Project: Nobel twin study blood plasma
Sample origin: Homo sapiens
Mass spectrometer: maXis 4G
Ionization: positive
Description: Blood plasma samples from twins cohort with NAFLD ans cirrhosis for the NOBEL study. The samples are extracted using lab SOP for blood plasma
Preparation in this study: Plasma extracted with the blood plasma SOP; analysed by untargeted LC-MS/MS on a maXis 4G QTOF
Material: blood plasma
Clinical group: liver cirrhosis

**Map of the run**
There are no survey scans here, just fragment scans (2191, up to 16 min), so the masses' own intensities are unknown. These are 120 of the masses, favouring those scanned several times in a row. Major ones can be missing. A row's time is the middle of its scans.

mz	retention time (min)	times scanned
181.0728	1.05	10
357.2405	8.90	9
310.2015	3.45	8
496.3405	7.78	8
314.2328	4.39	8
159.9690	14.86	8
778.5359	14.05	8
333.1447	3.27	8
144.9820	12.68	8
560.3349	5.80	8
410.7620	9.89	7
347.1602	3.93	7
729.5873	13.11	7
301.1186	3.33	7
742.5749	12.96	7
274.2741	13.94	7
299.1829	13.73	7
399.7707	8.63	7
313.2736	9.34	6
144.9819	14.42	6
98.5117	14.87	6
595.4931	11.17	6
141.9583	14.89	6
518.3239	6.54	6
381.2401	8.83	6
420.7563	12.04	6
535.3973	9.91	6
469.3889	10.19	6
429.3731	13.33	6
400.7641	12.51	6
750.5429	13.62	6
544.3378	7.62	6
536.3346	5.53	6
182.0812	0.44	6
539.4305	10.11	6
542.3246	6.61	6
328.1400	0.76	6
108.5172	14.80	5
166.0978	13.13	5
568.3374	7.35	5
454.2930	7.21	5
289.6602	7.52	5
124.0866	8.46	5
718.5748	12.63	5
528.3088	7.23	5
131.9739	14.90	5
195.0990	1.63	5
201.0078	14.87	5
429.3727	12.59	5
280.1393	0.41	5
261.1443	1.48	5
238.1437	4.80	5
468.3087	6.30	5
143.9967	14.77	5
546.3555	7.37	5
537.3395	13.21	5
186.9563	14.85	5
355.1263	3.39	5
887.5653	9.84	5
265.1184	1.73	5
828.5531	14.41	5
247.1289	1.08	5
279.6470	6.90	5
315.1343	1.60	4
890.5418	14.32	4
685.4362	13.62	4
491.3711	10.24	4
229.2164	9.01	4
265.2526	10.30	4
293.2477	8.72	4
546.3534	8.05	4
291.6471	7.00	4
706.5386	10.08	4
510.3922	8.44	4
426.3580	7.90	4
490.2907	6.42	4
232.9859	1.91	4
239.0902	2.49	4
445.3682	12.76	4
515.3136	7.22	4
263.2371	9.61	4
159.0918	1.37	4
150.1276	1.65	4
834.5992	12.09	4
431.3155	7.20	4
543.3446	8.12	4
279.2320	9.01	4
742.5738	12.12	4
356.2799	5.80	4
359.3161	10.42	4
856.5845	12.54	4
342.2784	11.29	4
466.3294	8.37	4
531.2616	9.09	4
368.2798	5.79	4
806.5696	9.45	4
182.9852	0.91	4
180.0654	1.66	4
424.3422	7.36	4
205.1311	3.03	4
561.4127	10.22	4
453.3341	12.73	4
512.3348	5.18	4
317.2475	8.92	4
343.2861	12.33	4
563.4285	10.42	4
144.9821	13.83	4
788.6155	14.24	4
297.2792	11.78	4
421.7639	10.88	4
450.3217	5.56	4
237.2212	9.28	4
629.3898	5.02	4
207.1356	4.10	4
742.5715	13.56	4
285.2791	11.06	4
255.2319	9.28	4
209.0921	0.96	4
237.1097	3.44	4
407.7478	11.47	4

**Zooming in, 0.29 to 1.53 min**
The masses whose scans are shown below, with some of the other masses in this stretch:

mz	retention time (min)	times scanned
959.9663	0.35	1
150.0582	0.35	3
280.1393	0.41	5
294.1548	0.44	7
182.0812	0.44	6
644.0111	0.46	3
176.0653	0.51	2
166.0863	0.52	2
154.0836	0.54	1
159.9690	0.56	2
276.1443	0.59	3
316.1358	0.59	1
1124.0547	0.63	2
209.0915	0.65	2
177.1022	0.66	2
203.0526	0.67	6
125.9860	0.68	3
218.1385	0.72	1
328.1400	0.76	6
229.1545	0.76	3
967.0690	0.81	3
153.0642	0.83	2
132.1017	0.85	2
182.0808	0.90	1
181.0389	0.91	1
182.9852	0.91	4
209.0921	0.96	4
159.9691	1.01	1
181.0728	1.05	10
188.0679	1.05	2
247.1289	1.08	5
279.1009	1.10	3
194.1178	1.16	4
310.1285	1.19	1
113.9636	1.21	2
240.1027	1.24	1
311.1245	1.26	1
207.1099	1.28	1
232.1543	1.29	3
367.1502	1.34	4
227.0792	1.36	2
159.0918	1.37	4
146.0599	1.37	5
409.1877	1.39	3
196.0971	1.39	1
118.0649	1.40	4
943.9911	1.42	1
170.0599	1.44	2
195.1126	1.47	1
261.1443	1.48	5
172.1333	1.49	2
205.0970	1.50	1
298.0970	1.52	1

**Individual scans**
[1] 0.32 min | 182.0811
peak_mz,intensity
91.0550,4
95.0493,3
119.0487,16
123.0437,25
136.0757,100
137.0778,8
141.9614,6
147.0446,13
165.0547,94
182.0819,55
Fragment formulas: 165.0547 C9H9O3+, 136.0757 C8H10NO+. C9H11NO3, seen as [M+H]+. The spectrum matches Tyrosine, NC(Cc1ccc(O)cc1)C(=O)O (MSI level 2).

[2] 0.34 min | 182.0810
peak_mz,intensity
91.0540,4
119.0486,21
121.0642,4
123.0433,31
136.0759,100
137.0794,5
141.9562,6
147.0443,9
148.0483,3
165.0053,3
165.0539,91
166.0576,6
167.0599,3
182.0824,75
Neutral losses: H3N (ammonia) to 165.0539, CH2O2 (formic acid (or H2O + CO)) to 136.0759. Characteristic ions: 136.0759 tyrosine immonium. Tyrosine, C9H11NO3, [M+H]+, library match (level 2). SMILES NC(Cc1ccc(O)cc1)C(=O)O A positional isomer or stereoisomer could give the same spectrum. Class: Organic acids and derivatives / Carboxylic acids and derivatives.

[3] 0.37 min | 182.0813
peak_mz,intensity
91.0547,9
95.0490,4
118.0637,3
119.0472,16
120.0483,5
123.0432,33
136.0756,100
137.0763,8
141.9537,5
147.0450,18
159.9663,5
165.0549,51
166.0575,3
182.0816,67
Peaks explained: 165.0549 C9H9O3+, 136.0756 C8H10NO+, 123.0432 C7H7O2+. Neutral formula C9H11NO3 ([M+H]+); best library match Tyrosine, SMILES NC(Cc1ccc(O)cc1)C(=O)O. (Organic acids and derivatives > Carboxylic acids and derivatives)

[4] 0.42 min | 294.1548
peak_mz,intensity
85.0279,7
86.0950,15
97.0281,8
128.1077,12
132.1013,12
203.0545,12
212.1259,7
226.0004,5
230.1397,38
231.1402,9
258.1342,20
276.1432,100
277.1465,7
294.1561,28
Assigned ions: 276.1432 C12H22NO6+, 132.1013 C6H14NO2+, 97.0281 C5H5O2+, 85.0279 C4H5O2+. Likely formula C12H23NO7 ([M+H]+, ion C12H24NO7+). Estimated probability 0.94.

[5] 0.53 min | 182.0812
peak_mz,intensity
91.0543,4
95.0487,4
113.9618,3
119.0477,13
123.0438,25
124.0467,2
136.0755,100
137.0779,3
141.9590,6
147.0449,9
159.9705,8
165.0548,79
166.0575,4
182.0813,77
The precursor loses H3N (ammonia) to 165.0548, CH2O2 (formic acid (or H2O + CO)) to 136.0755. Marker ions: 136.0755 tyrosine immonium, 91.0543 benzyl/tropylium. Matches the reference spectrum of Tyrosine. Formula C9H11NO3, ion [M+H]+, structure NC(Cc1ccc(O)cc1)C(=O)O. Class: Organic acids and derivatives / Carboxylic acids and derivatives.

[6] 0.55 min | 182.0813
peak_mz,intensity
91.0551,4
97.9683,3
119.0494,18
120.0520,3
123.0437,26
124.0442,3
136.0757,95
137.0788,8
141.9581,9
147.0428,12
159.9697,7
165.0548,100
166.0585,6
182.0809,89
Neutral losses: H3N (ammonia) to 165.0548, CH2O2 (formic acid (or H2O + CO)) to 136.0757. Diagnostic: 136.0757 tyrosine immonium. Level 2: Tyrosine | C9H11NO3 | [M+H]+ | NC(Cc1ccc(O)cc1)C(=O)O A positional isomer or stereoisomer could give the same spectrum. Compound class: Organic acids and derivatives / Carboxylic acids and derivatives.

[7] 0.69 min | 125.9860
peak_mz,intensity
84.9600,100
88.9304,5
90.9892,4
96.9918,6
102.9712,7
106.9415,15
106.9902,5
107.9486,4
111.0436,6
Likely calcium adduct ion: CaC3H4NO2+. This scan alone may not settle the call. Estimated probability 0.88.

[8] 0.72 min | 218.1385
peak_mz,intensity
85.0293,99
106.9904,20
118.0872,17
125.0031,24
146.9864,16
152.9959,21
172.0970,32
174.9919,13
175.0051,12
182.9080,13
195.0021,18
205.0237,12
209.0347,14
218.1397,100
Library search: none. No formula scored well. Neutral losses: C2H6O to 172.0970.

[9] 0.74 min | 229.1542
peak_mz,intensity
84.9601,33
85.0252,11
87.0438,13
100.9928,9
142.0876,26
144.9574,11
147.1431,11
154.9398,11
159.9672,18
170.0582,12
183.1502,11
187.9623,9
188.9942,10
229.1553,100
Ion formula probably C11H21N2O3+. This scan alone may not settle the call.

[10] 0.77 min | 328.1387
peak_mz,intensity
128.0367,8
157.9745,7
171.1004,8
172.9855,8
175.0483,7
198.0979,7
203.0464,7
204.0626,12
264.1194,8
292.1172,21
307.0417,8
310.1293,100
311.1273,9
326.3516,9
The ion is C15H22NO7+. This scan alone may not settle the call.

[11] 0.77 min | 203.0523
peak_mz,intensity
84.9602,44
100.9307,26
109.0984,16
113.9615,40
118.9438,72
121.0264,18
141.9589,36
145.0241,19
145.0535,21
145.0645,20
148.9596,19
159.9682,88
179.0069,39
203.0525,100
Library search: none. No formula scored well.

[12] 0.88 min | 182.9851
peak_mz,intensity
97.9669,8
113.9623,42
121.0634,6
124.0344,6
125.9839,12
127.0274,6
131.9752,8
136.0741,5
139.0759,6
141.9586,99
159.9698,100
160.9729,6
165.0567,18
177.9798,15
Likely inorganic or metal-containing ion. Estimated probability 0.80.

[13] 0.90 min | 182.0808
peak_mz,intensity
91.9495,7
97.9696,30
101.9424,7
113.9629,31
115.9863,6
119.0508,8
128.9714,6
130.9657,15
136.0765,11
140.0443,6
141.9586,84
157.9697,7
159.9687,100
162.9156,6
Ion formula probably C9H12NO3+. Some main peaks are unassigned, so the spectrum may be mixed.

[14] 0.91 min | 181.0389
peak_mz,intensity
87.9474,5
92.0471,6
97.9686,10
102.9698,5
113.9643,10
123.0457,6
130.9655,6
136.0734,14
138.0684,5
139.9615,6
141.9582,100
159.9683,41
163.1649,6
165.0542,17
Likely inorganic or metal-containing ion. Estimated probability 0.80.

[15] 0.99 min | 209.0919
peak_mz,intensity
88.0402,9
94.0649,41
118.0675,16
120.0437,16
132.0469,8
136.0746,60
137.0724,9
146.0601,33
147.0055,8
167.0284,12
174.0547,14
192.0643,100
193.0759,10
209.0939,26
Assigned ions: 192.0643 C10H10NO3+, 174.0547 C10H8NO2+, 146.0601 C9H8NO+, 136.0746 C8H10NO+, 120.0437 C7H6NO+, 94.0649 C6H8N+. Best structure, with high confidence: Kynurenine, Nc1ccccc1C(=O)CC(N)C(=O)O (C10H12N2O3, [M+H]+). Estimated probability 0.92.
Chance of each structure for C10H12N2O3 [M+H]+: Kynurenine, Nc1ccccc1C(=O)CC(N)C(=O)O, p=0.92; not listed, p=0.08

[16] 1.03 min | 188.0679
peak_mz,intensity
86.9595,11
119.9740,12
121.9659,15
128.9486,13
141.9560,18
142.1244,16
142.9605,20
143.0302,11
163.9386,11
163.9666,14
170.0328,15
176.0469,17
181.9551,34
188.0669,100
Ion formula probably C9H11NNaO2+. This ion alone may not settle the call. Some main peaks are unassigned, so the spectrum may be mixed.

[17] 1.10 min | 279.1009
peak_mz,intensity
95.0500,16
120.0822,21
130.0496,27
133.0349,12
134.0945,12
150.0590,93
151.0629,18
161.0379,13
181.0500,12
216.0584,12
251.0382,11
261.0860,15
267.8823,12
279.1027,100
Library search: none. No formula scored well. Neutral losses: C5H7NO3 to 150.0590. Low-mass fragments fit 130.0496 C5H8NO3+.

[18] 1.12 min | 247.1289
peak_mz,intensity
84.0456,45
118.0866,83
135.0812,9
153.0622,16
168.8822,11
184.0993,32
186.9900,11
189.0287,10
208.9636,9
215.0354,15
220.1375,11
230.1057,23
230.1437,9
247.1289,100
Likely formula C10H18N2O5 ([M+H]+, ion C10H19N2O5+).

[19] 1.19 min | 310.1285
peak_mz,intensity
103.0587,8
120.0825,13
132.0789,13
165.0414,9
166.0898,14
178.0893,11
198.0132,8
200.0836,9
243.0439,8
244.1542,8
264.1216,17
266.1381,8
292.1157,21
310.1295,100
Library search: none. No formula scored well. Neutral losses: CO2 to 266.1381, CH2O2 to 264.1216.

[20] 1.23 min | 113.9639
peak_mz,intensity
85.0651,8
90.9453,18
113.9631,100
Likely iron adduct ion: FeC2H4NO+. This scan alone may not settle the call. Estimated probability 0.94.

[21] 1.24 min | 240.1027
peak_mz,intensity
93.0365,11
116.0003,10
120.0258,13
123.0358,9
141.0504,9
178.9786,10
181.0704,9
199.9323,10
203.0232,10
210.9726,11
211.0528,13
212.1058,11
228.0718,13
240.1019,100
Ion formula probably C15H14NO2+. This scan alone may not settle the call.

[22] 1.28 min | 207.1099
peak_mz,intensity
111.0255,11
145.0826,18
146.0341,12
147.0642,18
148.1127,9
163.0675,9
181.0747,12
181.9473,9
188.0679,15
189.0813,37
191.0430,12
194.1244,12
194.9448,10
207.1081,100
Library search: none. No formula scored well.

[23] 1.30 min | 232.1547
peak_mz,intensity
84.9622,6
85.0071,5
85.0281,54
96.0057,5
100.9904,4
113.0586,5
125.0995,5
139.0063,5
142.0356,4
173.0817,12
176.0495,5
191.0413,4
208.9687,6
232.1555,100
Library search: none. No formula scored well. Neutral losses: C3H9N to 173.0817. Low-mass fragments fit 173.0817 C9H9N4+, 85.0281 C4H5O2+.

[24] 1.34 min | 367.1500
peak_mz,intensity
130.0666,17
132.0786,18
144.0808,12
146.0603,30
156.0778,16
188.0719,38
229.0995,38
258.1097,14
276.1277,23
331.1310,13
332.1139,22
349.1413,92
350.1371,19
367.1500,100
Ion formula probably C17H23N2O7+. This scan alone may not settle the call.

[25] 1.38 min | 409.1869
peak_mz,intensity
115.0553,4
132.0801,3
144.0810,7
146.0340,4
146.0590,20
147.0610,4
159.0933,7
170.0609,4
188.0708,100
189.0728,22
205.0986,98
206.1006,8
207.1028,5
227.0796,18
The ion is C22H25N4O4+. This scan alone may not settle the call.

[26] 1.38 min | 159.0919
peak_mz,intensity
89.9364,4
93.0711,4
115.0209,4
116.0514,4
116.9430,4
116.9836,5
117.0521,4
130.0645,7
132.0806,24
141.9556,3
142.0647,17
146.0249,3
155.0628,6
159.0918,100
Assigned product ions: 142.0647 C10H8N+, 132.0806 C9H10N+, 130.0645 C9H8N+. Likely formula C10H10N2 ([M+H]+, ion C10H11N2+). Estimated probability 0.93.
Chance of each structure for C10H10N2 [M+H]+: 1-methylidene-2H-isoquinolin-6-amine, C=C1NC=Cc2cc(N)ccc21, p=0.08; 1,5-Naphthalenediamine, Nc1cccc2c(N)cccc12, p=0.06; 1,8-Diaminonaphthalene, Nc1cccc2cccc(N)c12, p=0.05; not listed, p=0.81

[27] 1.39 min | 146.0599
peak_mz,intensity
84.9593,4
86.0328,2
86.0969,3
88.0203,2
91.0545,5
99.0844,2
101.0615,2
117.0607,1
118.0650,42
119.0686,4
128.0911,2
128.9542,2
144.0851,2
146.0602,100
The ion is C9H8NO+. This scan alone may not settle the call. Estimated probability 0.98.

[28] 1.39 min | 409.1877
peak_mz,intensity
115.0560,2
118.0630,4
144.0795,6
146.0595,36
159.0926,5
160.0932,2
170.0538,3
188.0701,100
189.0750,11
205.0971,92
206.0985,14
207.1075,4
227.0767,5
Assigned product ions: 227.0767 C8H11N4O4+, 205.0971 C11H13N2O2+, 188.0701 C11H10NO2+, 146.0595 C9H8NO+, 144.0795 C10H10N+. The ion is C22H25N4O4+. Estimated probability 0.99. Likely class: Indoles and derivatives.

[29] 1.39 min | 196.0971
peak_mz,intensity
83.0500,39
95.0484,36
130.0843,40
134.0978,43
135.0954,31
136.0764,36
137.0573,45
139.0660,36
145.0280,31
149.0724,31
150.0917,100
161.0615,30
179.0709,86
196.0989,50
Peaks explained: 150.0917 C9H12NO+, 95.0484 C6H7O+. Likely formula C10H13NO3 ([M+H]+, ion C10H14NO3+).

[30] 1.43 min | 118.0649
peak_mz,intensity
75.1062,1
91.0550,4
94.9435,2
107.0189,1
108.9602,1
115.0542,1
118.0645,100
The ion is C8H8N+. This scan alone may not settle the call.

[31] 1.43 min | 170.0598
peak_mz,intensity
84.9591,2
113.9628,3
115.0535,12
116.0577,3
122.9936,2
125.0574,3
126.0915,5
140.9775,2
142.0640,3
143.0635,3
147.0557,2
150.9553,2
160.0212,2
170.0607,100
Peaks explained: 142.0640 C10H8N+, 115.0535 C9H7+. Ion formula probably C11H8NO+. May be an in-source fragment.

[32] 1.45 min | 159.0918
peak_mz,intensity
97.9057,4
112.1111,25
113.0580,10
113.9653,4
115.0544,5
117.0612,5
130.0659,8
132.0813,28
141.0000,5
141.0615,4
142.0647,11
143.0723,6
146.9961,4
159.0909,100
The ion is C10H11N2+. This scan alone may not settle the call.

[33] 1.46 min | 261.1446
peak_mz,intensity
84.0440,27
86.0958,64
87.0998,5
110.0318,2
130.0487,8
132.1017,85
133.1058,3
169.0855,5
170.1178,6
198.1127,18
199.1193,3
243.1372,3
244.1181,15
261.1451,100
Characteristic ions: 86.0958 leucine/isoleucine immonium. C11H20N2O5, seen as [M+H]+. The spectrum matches gamma-Glutamylleucine, CC(C)CC(N=C(O)CCC(N)C(=O)O)C(=O)O (MSI level 2). Stereochemistry is not determined. Class: Organic acids and derivatives / Carboxylic acids and derivatives.

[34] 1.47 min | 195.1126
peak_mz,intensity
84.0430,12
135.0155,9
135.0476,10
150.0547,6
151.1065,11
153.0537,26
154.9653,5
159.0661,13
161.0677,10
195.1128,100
Ion formula probably C10H15N2O2+. This scan alone may not settle the call.

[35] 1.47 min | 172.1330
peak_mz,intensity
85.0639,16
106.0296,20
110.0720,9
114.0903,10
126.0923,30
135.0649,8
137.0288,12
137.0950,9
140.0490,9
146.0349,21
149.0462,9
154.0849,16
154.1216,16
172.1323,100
Peaks explained: 154.1216 C9H16NO+, 85.0639 C5H9O+. Likely formula C9H17NO2 ([M+H]+, ion C9H18NO2+).

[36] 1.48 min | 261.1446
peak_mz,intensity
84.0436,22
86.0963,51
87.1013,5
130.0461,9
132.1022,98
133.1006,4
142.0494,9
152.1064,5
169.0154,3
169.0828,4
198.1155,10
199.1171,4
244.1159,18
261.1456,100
Diagnostic: 86.0963 leucine/isoleucine immonium. C11H20N2O5, seen as [M+H]+. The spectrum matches gamma-Glutamylleucine, CC(C)CC(N=C(O)CCC(N)C(=O)O)C(=O)O (MSI level 2). Isomers are not excluded. Compound class: Organic acids and derivatives > Carboxylic acids and derivatives.

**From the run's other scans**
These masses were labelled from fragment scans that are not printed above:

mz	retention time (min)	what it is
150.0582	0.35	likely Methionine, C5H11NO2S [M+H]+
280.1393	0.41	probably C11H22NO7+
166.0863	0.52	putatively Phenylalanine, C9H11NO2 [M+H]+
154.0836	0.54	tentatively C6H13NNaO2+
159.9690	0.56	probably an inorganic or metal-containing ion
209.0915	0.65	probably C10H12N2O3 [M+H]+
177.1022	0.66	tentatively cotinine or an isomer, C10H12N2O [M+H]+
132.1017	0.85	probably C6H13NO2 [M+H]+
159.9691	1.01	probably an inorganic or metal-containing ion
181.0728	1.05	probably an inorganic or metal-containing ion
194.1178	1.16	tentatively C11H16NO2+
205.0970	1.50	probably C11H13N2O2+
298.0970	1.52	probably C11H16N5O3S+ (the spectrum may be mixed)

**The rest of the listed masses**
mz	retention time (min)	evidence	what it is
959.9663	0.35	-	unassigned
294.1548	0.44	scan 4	probably C12H23NO7 [M+H]+
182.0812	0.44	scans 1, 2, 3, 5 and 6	putatively Tyrosine, C9H11NO3 [M+H]+
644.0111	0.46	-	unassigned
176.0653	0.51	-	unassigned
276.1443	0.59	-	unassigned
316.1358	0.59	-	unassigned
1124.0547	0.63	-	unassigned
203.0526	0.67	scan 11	unassigned
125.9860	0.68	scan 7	probably a calcium adduct ion
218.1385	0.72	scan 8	unassigned
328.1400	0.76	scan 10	probably C15H22NO7+
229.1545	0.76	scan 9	tentatively C11H21N2O3+
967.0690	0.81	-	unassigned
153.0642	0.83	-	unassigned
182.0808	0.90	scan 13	tentatively C9H12NO3+ (the spectrum may be mixed)
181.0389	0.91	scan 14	probably an inorganic or metal-containing ion
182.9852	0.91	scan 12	probably an inorganic or metal-containing ion
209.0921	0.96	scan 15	Kynurenine, C10H12N2O3 [M+H]+
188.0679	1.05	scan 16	tentatively C9H11NNaO2+ (the spectrum may be mixed)
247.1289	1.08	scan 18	probably C10H18N2O5 [M+H]+
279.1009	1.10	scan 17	unassigned
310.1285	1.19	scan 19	unassigned
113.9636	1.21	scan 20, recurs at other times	probably an iron adduct ion (perhaps background, or a peak's tail)
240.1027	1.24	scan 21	tentatively C15H14NO2+
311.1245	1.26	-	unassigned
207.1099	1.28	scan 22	unassigned
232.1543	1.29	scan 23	unassigned
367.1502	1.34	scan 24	tentatively C17H23N2O7+
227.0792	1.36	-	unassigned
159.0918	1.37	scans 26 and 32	probably C10H10N2 [M+H]+
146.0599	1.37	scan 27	probably C9H8NO+
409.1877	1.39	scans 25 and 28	probably C22H25N4O4+
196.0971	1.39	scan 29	probably C10H13NO3 [M+H]+
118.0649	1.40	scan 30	probably C8H8N+
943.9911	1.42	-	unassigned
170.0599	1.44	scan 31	tentatively C11H8NO+
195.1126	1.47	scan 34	tentatively C10H15N2O2+
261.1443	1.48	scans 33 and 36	putatively gamma-Glutamylleucine or an isomer, C11H20N2O5 [M+H]+
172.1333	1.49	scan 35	probably C9H17NO2 [M+H]+